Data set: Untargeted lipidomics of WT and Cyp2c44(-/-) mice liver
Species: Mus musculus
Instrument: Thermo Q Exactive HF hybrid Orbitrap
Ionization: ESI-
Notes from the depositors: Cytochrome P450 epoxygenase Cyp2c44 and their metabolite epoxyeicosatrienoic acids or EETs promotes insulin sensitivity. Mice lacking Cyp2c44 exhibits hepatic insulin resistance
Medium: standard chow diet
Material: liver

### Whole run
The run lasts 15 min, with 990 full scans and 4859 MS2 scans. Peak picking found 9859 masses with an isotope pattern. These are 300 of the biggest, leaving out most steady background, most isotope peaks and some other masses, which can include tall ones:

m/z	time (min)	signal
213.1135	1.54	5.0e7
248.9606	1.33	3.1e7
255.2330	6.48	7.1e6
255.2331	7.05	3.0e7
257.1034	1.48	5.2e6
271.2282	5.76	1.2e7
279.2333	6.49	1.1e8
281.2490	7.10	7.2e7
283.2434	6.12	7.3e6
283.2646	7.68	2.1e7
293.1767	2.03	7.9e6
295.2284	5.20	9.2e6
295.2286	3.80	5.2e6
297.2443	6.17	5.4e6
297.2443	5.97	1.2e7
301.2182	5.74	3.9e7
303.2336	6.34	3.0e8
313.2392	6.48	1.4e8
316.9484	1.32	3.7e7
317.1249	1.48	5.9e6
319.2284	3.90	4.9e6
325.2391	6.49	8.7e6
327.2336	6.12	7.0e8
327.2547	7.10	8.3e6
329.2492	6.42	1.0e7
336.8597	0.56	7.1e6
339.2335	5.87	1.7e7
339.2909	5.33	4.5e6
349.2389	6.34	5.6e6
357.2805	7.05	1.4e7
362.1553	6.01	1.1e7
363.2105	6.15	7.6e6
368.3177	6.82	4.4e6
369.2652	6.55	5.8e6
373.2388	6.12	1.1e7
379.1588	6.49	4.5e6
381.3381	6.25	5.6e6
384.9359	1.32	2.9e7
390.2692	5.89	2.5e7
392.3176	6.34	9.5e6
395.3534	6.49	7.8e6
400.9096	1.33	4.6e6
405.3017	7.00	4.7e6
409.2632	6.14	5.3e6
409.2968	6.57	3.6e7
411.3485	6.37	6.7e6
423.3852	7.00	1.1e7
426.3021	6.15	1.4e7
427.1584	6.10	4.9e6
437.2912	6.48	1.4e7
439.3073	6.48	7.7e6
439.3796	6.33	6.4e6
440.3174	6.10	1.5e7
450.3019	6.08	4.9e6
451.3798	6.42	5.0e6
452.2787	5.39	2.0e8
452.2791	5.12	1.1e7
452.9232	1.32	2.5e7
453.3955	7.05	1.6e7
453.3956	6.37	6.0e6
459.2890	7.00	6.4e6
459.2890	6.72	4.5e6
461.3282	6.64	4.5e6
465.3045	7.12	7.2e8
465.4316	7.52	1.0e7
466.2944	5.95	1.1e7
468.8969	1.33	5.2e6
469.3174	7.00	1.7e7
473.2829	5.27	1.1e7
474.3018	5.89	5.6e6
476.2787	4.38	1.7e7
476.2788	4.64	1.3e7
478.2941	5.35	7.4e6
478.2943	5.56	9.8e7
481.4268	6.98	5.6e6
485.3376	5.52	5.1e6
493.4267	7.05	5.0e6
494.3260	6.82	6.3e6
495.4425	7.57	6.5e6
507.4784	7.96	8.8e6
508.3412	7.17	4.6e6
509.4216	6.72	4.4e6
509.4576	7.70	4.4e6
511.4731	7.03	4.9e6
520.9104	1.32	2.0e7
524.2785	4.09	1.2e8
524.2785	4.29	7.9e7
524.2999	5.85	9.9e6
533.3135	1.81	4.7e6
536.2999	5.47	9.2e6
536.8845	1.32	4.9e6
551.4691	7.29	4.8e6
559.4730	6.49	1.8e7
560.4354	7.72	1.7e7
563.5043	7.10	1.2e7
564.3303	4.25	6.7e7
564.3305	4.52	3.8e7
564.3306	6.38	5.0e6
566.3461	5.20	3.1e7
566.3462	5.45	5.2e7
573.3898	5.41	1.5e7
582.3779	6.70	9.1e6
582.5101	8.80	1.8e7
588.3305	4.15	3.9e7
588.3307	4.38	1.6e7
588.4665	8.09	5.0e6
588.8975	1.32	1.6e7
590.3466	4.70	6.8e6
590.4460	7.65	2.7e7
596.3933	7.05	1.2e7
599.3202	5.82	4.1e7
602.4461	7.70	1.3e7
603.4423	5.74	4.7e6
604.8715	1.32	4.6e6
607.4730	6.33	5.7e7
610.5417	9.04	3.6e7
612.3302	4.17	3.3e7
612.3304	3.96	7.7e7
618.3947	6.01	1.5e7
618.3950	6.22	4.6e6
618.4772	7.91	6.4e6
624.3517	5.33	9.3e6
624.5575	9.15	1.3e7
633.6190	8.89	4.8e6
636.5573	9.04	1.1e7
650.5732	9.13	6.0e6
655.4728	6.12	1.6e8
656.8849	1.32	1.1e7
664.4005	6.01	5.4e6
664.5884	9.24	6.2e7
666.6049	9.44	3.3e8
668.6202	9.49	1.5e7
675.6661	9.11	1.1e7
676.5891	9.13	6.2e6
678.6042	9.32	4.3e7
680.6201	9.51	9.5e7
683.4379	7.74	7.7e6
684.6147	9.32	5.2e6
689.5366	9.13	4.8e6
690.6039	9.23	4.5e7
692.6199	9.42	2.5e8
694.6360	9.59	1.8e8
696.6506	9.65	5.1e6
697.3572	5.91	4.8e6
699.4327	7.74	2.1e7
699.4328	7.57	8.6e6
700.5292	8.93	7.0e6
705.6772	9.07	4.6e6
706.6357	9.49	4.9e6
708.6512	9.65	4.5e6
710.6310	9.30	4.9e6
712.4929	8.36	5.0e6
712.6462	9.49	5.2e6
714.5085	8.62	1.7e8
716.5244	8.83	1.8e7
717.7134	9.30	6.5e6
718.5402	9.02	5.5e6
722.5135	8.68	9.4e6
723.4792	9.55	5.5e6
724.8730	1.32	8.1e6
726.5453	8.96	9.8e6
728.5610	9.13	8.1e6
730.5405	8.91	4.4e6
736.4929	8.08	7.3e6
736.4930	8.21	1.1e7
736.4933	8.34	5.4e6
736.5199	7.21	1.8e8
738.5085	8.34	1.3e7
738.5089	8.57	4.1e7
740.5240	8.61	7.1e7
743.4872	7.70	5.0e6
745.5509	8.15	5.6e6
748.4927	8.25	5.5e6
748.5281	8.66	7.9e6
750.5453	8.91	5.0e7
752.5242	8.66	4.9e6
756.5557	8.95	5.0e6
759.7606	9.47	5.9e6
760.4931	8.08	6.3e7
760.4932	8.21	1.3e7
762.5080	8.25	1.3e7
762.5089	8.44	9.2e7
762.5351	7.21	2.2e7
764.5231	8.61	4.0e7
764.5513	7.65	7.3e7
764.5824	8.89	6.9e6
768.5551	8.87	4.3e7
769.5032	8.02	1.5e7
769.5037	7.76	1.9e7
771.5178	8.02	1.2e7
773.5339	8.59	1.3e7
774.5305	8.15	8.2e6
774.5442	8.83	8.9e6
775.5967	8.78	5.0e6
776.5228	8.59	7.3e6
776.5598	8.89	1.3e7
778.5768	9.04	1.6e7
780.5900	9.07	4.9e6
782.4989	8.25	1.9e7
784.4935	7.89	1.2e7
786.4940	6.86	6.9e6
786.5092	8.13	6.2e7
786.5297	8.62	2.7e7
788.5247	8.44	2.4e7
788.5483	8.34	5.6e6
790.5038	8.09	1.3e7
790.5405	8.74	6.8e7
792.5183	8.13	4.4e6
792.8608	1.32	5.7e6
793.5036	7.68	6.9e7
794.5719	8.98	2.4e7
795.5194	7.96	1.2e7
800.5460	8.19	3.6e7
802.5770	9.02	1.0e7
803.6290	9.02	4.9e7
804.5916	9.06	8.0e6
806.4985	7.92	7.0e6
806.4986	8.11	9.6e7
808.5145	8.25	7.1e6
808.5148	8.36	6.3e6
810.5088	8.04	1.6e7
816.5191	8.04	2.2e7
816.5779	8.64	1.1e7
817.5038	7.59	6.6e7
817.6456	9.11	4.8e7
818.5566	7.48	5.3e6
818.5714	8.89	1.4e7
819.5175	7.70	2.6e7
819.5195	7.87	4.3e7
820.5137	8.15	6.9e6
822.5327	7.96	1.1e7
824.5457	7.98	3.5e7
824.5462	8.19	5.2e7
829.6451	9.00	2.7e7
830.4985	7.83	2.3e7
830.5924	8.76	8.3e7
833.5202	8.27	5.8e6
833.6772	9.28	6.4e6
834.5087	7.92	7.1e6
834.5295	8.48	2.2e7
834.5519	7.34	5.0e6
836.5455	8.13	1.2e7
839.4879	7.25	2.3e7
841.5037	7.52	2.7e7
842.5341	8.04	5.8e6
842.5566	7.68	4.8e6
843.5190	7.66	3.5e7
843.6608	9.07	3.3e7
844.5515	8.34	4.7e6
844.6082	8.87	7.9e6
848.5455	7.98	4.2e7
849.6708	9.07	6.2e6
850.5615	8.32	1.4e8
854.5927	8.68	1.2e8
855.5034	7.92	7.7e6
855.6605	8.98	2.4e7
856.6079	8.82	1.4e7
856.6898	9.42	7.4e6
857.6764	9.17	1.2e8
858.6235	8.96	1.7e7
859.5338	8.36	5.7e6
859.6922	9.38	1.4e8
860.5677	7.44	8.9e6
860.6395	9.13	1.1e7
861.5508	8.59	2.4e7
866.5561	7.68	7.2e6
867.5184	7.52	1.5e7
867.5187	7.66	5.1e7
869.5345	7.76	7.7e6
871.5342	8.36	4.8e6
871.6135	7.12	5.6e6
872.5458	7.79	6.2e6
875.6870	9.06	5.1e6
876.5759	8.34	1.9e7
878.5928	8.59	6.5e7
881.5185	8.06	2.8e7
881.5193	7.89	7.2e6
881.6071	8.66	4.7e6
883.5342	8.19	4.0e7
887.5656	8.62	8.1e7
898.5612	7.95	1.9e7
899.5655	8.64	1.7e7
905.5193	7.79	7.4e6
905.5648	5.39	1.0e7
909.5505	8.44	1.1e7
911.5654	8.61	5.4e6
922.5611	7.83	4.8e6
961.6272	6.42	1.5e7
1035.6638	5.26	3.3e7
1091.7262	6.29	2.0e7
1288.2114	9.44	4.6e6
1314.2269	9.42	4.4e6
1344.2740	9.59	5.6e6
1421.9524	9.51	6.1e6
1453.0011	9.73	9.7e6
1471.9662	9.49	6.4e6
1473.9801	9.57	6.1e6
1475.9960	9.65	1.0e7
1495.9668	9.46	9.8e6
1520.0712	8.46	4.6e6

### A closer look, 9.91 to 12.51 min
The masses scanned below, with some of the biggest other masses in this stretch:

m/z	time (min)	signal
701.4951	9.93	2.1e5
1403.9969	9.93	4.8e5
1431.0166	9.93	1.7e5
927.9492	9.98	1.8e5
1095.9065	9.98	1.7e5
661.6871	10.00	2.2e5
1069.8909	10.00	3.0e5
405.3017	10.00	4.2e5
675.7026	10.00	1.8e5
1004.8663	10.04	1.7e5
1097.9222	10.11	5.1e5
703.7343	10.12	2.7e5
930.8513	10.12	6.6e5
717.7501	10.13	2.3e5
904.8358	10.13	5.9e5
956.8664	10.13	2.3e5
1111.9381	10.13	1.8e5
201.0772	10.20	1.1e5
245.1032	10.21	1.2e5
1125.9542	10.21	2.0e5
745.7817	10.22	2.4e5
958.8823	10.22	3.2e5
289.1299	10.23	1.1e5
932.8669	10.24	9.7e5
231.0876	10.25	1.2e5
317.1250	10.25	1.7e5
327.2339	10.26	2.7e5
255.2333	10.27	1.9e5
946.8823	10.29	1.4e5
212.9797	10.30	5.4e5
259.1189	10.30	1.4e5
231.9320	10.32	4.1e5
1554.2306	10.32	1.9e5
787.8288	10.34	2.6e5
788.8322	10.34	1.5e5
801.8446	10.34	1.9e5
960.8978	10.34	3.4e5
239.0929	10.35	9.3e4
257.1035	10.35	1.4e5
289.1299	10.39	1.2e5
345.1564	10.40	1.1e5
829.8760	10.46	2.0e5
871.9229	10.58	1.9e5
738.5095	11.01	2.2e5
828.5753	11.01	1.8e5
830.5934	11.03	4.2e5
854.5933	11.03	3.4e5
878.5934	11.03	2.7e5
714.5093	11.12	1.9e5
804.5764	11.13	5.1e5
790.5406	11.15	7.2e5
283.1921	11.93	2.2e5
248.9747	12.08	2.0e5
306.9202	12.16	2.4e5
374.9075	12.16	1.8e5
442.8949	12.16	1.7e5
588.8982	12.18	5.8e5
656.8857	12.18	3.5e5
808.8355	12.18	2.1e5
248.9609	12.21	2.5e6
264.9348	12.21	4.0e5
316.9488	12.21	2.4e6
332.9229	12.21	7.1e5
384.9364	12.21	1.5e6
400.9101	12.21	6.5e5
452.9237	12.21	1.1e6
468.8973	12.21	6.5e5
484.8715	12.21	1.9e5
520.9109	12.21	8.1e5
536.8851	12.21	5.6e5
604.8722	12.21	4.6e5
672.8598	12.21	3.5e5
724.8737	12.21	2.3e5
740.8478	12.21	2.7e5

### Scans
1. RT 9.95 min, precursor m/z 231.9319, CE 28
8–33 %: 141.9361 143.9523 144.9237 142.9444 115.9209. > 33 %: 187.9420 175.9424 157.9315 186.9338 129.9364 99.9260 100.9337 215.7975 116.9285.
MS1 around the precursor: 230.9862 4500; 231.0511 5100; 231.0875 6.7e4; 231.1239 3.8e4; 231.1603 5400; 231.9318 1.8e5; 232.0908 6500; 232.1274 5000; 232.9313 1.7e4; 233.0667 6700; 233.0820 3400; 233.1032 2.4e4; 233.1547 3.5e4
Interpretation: Reads as inorganic or metal-containing ion. Confidence 0.80.

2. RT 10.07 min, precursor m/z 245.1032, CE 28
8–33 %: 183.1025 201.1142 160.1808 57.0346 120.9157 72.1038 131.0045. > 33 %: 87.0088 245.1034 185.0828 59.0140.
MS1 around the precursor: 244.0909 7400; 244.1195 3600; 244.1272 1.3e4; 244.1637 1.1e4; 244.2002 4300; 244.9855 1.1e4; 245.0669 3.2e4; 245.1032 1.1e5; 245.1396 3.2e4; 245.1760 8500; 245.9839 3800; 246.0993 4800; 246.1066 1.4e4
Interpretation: The ion is C11H17O6-. Confidence 1.00.
Peak assignments: 245.1034 = C11H17O6- (precursor); 201.1142 = C10H17O4- (CO2 lost); 185.0828 = C9H13O4- (C2H4O2 lost); 183.1025 = C10H15O3- (CH2O3 lost); 87.0088 = C3H3O3- (C8H14O3 lost); 59.0140 = C2H3O2- (C9H14O4 lost); 57.0346 = C3H5O- (C8H12O5 lost)

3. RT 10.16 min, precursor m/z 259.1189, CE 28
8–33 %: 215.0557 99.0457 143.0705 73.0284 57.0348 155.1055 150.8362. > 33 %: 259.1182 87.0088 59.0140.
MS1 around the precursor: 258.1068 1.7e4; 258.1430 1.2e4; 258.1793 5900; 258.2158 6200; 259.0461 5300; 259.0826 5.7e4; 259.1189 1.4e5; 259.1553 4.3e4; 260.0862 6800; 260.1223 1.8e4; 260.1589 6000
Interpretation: The ion is C12H19O6-. Confidence 1.00.
Peak assignments: 259.1182 = C12H19O6- (precursor); 215.0557 = C9H11O6- (C3H8 lost); 99.0457 = C5H7O2- (C7H12O4 lost); 87.0088 = C3H3O3- (C9H16O3 lost); 59.0140 = C2H3O2-; 57.0348 = C3H5O-

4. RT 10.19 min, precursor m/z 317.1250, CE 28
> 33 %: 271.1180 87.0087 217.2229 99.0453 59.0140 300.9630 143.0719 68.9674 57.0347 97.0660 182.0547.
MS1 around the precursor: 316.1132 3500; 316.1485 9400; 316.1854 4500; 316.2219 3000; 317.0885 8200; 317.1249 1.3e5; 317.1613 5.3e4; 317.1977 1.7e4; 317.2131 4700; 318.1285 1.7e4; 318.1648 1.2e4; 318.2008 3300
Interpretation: The ion is C14H21O8-. Confidence 0.94.
Peak assignments: 271.1180 = C13H19O6- (CH2O2 lost); 143.0719 = C7H11O3- (C7H10O5 lost); 99.0453 = C5H7O2-; 97.0660 = C6H9O-; 87.0087 = C3H3O3-; 59.0140 = C2H3O2-; 57.0347 = C3H5O-

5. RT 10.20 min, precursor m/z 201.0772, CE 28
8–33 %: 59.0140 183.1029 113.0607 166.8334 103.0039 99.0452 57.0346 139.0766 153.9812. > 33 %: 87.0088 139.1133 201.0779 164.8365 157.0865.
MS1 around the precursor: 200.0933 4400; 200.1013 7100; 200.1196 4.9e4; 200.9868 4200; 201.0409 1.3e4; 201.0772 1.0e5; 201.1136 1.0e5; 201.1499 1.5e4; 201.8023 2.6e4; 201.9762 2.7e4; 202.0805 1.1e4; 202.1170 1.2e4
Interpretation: Best ion formula, uncertain: C9H13O5-. The call may need more than this one scan. Confidence 0.71. The spectrum may be mixed.
Peak assignments: 201.0779 = C9H13O5- (precursor); 157.0865 = C8H13O3- (CO2 lost); 139.0766 = C8H11O2- (CH2O3 lost); 113.0607 = C6H9O2- (C3H4O3 lost); 103.0039 = C3H3O4- (C6H10O lost); 99.0452 = C5H7O2- (C4H6O3 lost); 87.0088 = C3H3O3- (C6H10O2 lost); 59.0140 = C2H3O2- (C7H10O3 lost); 57.0346 = C3H5O- (C6H8O4 lost)

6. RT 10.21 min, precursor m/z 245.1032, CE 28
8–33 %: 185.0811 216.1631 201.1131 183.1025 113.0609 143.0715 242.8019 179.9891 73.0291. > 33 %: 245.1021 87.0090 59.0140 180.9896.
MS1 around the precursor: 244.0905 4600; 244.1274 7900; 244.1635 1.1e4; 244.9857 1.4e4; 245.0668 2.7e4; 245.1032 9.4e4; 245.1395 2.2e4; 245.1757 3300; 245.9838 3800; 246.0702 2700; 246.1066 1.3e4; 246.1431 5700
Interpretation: The ion is C11H17O6-. Confidence 1.00.
Peak assignments: 245.1021 = C11H17O6- (precursor); 201.1131 = C10H17O4- (CO2 lost); 183.1025 = C10H15O3- (CH2O3 lost); 143.0715 = C7H11O3- (C4H6O3 lost); 113.0609 = C6H9O2- (C5H8O4 lost); 87.0090 = C3H3O3- (C8H14O3 lost); 73.0291 = C3H5O2- (C8H12O4 lost); 59.0140 = C2H3O2- (C9H14O4 lost)

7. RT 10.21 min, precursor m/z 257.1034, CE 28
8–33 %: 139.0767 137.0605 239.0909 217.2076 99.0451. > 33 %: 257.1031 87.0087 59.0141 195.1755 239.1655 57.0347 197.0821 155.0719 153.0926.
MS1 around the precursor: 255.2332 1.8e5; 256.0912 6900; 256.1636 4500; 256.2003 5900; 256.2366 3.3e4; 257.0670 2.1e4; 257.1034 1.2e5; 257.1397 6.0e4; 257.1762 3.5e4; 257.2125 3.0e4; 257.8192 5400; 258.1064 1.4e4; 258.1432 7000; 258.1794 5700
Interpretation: The ion is C12H17O6-. Confidence 0.99.
Peak assignments: 257.1031 = C12H17O6- (precursor); 197.0821 = C10H13O4- (C2H4O2 lost); 155.0719 = C8H11O3- (C4H6O3 lost); 153.0926 = C9H13O2- (C3H4O4 lost); 139.0767 = C8H11O2- (C4H6O4 lost); 137.0605 = C8H9O2- (C4H8O4 lost); 99.0451 = C5H7O2- (C7H10O4 lost); 87.0087 = C3H3O3- (C9H14O3 lost); 59.0141 = C2H3O2- (C10H14O4 lost); 57.0347 = C3H5O-

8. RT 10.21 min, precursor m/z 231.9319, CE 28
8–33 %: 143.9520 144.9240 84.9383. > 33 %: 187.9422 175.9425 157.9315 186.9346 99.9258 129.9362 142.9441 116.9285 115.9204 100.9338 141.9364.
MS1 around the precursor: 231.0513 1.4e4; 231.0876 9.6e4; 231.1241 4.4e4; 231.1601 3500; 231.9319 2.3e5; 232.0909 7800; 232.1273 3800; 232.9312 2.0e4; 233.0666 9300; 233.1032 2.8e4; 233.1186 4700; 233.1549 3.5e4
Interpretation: Reads as inorganic or metal-containing ion. Confidence 0.80.

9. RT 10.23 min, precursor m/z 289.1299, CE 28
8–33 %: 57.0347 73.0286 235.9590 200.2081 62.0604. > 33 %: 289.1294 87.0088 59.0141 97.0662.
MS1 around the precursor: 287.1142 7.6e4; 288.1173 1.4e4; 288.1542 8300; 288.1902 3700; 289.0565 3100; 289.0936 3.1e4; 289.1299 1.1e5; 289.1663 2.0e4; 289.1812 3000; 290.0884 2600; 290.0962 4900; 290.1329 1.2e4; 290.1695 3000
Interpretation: Best ion formula, uncertain: C13H21O7-. Confidence 0.81.
Peak assignments: 289.1294 = C13H21O7- (precursor); 97.0662 = C6H9O- (C7H12O6 lost); 87.0088 = C3H3O3-; 59.0141 = C2H3O2-; 57.0347 = C3H5O-

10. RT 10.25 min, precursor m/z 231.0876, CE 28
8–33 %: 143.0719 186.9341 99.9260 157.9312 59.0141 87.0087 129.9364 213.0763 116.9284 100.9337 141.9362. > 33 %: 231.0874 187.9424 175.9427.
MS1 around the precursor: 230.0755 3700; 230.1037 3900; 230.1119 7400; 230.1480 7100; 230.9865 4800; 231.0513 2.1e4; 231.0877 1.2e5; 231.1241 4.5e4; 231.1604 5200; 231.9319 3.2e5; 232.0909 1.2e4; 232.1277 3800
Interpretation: Best ion formula, uncertain: C10H15O6-. The call may need more than this one scan. Some main peaks are unassigned, so the spectrum may be mixed.

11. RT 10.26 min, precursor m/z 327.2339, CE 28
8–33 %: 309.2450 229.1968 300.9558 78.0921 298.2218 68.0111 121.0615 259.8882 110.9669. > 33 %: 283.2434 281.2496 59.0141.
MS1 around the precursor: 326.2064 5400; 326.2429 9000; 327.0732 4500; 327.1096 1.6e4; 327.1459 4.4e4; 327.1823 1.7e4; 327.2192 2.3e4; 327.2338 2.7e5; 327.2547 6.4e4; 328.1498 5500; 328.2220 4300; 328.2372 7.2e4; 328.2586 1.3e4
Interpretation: Losses from the precursor: CO2 to 283.2434. Low-mass fragments fit 59.0141 C2H3O2-. No confident formula. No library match.

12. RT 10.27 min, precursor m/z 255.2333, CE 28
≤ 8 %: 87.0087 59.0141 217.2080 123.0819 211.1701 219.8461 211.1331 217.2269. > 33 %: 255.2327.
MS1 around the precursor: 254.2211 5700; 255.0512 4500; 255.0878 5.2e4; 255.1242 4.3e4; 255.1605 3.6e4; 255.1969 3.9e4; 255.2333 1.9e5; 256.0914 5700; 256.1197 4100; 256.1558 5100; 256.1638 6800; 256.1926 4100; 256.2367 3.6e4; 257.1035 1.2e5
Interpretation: Likely formula C16H32O2 ([M-H]-, ion C16H31O2-).

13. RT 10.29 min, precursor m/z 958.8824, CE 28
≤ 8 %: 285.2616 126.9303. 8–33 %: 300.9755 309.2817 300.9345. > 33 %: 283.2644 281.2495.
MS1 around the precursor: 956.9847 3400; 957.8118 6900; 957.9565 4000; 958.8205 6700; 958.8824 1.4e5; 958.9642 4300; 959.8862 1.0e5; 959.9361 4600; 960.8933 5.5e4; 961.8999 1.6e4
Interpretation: Best ion formula, uncertain: C61H116NO6-. Confidence 0.54.
Peak assignments: 283.2644 = C18H35O2-; 281.2495 = C18H33O2-

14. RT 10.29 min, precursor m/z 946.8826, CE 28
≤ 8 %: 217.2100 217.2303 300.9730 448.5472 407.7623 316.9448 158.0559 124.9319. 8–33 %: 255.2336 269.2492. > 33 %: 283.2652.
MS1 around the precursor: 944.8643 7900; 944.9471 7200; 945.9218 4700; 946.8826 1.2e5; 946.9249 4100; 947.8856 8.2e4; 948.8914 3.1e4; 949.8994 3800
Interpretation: Best ion formula, uncertain: C60H116NO6-. This scan alone may not settle the call. Confidence 0.88.
Peak assignments: 283.2652 = C18H35O2-; 269.2492 = C17H33O2-; 255.2336 = C16H31O2-
Candidates for C60H117NO6 [M-H]-, with the chance of each: 17% 2-[bis(2-octadecanoyloxyethyl)amino]ethyl octadecanoate, CCCCCCCCCCCCCCCCCC(=O)OCCN(CCOC(=O)CCCCCCCCCCCCCCCCC)CCOC(=O)CCCCCCCCCCCCCCCCC; 83% none of these

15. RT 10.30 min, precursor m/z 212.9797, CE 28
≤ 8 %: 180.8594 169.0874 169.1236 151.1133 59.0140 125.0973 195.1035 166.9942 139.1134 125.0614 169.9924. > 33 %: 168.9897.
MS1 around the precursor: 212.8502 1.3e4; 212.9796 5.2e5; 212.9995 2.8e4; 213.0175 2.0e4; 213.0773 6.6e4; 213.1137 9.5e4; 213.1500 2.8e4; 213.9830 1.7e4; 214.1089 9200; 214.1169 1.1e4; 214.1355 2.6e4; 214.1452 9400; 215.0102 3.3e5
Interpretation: [M-H]- of C4HF7O2; best candidate, uncertain: PFBA, O=C(O)C(F)(F)C(F)(F)C(F)(F)F. Confidence 0.58. Class: Alkyl halides.
Peak assignments: 168.9897 = C3F7- (CO2 lost)
Candidates for C4HF7O2 [M-H]-, with the chance of each: 58% PFBA, O=C(O)C(F)(F)C(F)(F)C(F)(F)F; 42% none of these

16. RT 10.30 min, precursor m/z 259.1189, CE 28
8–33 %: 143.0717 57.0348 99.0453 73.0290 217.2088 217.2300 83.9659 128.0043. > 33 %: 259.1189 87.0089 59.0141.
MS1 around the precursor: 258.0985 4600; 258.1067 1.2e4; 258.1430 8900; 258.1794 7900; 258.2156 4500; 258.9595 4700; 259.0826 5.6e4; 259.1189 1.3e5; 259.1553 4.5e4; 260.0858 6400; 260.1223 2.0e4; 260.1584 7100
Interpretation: The ion is C12H19O6-. Confidence 1.00.
Peak assignments: 259.1189 = C12H19O6- (precursor); 143.0717 = C7H11O3- (C5H8O3 lost); 99.0453 = C5H7O2- (C7H12O4 lost); 87.0089 = C3H3O3- (C9H16O3 lost); 73.0290 = C3H5O2- (C9H14O4 lost); 59.0141 = C2H3O2-; 57.0348 = C3H5O-

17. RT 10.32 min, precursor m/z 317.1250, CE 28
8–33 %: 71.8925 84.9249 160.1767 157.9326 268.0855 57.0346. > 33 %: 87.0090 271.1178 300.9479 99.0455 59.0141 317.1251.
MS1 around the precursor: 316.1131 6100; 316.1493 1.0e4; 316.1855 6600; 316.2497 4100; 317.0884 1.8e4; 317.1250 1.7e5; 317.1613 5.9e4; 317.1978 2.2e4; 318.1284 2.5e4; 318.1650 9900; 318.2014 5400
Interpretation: Best ion formula, uncertain: C14H21O8-. This scan alone may not settle the call.

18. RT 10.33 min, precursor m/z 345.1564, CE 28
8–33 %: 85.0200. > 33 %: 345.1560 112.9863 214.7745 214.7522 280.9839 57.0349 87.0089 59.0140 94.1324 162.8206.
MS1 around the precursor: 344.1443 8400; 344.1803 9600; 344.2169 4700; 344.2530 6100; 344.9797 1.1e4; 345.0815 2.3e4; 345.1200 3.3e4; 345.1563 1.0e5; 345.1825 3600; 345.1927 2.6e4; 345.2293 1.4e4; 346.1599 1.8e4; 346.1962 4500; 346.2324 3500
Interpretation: Best ion formula, uncertain: C16H25O8-. This scan alone may not settle the call. Some main peaks are unassigned, so the spectrum may be mixed. The spectrum may be mixed.

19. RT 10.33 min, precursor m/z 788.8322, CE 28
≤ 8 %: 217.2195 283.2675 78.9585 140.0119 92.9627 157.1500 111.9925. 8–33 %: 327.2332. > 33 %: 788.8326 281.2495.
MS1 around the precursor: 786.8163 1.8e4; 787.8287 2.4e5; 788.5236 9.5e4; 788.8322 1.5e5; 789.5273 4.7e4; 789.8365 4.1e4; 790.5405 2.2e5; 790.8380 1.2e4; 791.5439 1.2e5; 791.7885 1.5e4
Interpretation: Best ion formula, uncertain: C54H107O2-. What was isolated is the M+1 isotope of that ion.

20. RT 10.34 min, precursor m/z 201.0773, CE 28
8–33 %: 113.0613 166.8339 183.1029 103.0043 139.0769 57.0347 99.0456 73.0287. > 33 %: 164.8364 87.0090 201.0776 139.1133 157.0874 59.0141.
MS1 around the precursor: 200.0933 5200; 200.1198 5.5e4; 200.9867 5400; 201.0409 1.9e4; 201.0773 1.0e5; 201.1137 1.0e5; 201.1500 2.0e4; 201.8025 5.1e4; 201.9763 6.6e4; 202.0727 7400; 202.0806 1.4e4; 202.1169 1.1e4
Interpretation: Best ion formula, uncertain: C9H13O5-. The call may need more than this one scan. Confidence 0.71. The spectrum may be mixed.
Peak assignments: 201.0776 = C9H13O5- (precursor); 157.0874 = C8H13O3- (CO2 lost); 139.0769 = C8H11O2- (CH2O3 lost); 113.0613 = C6H9O2- (C3H4O3 lost); 103.0043 = C3H3O4- (C6H10O lost); 99.0456 = C5H7O2- (C4H6O3 lost); 87.0090 = C3H3O3- (C6H10O2 lost); 73.0287 = C3H5O2- (C6H8O3 lost); 59.0141 = C2H3O2- (C7H10O3 lost); 57.0347 = C3H5O- (C6H8O4 lost)

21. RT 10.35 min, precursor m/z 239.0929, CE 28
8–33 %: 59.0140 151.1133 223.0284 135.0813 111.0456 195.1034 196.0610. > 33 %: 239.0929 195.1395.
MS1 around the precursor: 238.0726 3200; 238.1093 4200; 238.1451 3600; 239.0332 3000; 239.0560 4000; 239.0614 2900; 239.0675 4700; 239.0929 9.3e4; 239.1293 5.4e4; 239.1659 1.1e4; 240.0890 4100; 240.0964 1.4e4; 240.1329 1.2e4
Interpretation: Likely formula C12H16O5 ([M-H]-, ion C12H15O5-).

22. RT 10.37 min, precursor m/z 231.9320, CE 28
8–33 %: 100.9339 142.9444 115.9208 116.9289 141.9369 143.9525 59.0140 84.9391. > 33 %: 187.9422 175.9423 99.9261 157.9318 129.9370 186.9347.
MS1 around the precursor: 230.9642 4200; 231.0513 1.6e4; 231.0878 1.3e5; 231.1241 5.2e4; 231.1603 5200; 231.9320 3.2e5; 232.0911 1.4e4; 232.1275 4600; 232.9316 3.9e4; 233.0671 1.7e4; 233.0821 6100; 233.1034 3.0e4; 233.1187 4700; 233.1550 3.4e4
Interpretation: Reads as inorganic or metal-containing ion. Confidence 0.80.

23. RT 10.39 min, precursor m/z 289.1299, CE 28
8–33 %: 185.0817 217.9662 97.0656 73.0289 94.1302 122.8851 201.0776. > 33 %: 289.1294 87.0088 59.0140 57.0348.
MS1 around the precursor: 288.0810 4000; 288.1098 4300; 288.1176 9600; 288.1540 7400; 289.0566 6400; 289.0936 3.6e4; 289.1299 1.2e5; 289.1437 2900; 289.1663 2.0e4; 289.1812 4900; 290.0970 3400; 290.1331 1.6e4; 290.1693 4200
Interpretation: Best ion formula, uncertain: C13H21O7-. Confidence 0.81.
Peak assignments: 289.1294 = C13H21O7- (precursor); 201.0776 = C9H13O5- (C4H8O2 lost); 185.0817 = C9H13O4- (C4H8O3 lost); 97.0656 = C6H9O- (C7H12O6 lost); 87.0088 = C3H3O3-; 73.0289 = C3H5O2-; 59.0140 = C2H3O2-; 57.0348 = C3H5O-

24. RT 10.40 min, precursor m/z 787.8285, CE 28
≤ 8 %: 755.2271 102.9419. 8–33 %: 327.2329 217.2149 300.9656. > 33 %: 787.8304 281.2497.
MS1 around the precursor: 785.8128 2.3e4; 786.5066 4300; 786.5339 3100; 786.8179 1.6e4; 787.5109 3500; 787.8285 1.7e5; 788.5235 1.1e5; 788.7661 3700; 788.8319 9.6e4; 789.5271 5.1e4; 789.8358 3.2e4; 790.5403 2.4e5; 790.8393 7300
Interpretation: Best ion formula, uncertain: C54H107O2-.

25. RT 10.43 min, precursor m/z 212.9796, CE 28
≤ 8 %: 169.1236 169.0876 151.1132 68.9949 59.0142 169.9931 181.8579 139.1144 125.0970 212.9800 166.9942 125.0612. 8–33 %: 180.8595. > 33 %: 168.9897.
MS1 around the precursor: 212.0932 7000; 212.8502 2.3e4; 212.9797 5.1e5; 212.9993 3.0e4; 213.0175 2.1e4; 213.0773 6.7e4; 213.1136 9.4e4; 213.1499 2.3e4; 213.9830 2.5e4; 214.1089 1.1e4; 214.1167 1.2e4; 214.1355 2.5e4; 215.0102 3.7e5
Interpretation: [M-H]- of C4HF7O2; best candidate, uncertain: PFBA, O=C(O)C(F)(F)C(F)(F)C(F)(F)F. Confidence 0.58. Class: Alkyl halides.
Peak assignments: 212.9800 = C4F7O2- (precursor); 168.9897 = C3F7- (CO2 lost)
Candidates for C4HF7O2 [M-H]-, with the chance of each: 58% PFBA, O=C(O)C(F)(F)C(F)(F)C(F)(F)F; 42% none of these

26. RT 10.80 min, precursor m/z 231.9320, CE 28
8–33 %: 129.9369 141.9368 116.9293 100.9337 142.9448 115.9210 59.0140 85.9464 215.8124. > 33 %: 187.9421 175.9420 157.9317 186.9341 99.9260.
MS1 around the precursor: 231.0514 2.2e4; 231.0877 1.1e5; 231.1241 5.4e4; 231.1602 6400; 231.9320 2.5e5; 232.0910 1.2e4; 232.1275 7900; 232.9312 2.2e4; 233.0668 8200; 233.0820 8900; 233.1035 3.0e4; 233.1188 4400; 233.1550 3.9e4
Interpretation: Reads as inorganic or metal-containing ion. Confidence 0.80.

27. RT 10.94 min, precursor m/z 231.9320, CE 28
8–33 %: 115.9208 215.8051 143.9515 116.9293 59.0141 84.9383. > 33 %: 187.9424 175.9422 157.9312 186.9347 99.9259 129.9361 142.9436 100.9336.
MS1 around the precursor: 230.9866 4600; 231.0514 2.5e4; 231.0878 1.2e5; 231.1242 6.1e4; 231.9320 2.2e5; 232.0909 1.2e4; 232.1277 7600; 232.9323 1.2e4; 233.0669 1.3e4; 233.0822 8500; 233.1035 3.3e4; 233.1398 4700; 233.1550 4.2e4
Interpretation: Reads as inorganic or metal-containing ion. Confidence 0.80.

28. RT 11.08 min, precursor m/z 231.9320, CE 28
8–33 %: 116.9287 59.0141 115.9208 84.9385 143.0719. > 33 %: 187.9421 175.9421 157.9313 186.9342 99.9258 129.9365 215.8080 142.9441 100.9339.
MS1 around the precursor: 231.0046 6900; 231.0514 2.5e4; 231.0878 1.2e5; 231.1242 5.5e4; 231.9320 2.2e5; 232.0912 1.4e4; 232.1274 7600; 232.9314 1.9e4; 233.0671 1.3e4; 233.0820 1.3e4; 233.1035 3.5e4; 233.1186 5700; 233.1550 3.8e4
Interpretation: Reads as inorganic or metal-containing ion. Confidence 0.80.

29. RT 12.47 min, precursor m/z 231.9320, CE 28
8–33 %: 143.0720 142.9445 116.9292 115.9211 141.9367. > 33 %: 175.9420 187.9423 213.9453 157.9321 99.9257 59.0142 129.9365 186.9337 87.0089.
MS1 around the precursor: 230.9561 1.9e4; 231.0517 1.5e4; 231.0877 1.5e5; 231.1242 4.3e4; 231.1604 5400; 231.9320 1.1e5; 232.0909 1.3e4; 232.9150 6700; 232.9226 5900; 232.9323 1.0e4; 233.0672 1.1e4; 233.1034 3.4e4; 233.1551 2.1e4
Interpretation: Reads as inorganic or metal-containing ion. Confidence 0.80.

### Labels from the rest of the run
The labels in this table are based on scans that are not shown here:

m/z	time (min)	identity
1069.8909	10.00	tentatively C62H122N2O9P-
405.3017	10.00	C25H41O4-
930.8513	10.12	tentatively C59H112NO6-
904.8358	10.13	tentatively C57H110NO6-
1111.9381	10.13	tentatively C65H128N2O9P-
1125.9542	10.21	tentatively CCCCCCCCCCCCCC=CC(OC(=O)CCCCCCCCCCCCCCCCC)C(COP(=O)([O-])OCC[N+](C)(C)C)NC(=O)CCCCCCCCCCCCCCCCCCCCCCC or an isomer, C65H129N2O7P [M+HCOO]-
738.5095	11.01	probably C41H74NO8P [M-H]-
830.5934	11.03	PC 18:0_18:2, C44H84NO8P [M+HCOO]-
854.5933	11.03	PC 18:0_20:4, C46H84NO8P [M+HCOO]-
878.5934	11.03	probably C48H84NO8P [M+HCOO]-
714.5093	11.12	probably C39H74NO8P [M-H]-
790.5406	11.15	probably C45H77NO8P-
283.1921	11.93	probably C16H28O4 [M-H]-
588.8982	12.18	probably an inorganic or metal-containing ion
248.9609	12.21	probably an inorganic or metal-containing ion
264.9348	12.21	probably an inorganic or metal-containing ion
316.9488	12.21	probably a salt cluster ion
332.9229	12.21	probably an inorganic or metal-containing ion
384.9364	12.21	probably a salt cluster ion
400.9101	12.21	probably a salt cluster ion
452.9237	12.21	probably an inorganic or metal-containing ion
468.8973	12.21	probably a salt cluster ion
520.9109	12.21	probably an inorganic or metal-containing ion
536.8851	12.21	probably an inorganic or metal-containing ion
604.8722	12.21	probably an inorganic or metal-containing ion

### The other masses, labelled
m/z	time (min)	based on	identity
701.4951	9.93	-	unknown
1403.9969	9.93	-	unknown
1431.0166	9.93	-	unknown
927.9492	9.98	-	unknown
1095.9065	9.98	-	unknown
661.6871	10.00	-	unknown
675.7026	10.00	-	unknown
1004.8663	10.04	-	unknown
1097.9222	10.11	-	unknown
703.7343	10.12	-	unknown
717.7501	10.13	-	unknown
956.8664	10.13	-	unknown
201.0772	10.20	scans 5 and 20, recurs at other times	tentatively C9H13O5- (the spectrum may be mixed) (perhaps background, or a peak's tail)
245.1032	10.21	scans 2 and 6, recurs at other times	C11H17O6- (perhaps background, or a peak's tail)
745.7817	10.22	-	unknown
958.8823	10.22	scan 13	tentatively C61H116NO6-
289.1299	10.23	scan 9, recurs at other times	tentatively C13H21O7- (perhaps background, or a peak's tail)
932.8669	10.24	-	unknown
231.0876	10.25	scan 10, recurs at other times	tentatively C10H15O6- (the spectrum may be mixed) (perhaps background, or a peak's tail)
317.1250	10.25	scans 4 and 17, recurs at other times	C14H21O8- (perhaps background, or a peak's tail)
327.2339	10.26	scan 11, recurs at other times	unknown (perhaps background, or a peak's tail)
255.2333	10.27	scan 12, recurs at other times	probably C16H32O2 [M-H]- (perhaps background, or a peak's tail)
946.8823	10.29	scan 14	tentatively C60H116NO6-
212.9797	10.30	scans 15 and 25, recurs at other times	tentatively PFBA, C4HF7O2 [M-H]-, usually a lab contaminant (perhaps background, or a peak's tail)
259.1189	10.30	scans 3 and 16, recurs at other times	C12H19O6- (perhaps background, or a peak's tail)
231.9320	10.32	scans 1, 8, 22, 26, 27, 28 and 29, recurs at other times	probably an inorganic or metal-containing ion (perhaps background, or a peak's tail)
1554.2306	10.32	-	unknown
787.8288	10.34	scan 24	tentatively C54H107O2-
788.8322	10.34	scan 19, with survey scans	probably an isotope peak of 787.8288
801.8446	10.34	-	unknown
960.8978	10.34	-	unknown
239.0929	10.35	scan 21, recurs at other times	probably C12H16O5 [M-H]- (perhaps background, or a peak's tail)
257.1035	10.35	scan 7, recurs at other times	C12H17O6- (perhaps background, or a peak's tail)
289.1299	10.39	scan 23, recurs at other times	tentatively C13H21O7- (perhaps background, or a peak's tail)
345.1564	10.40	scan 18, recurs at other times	tentatively C16H25O8- (the spectrum may be mixed) (perhaps background, or a peak's tail)
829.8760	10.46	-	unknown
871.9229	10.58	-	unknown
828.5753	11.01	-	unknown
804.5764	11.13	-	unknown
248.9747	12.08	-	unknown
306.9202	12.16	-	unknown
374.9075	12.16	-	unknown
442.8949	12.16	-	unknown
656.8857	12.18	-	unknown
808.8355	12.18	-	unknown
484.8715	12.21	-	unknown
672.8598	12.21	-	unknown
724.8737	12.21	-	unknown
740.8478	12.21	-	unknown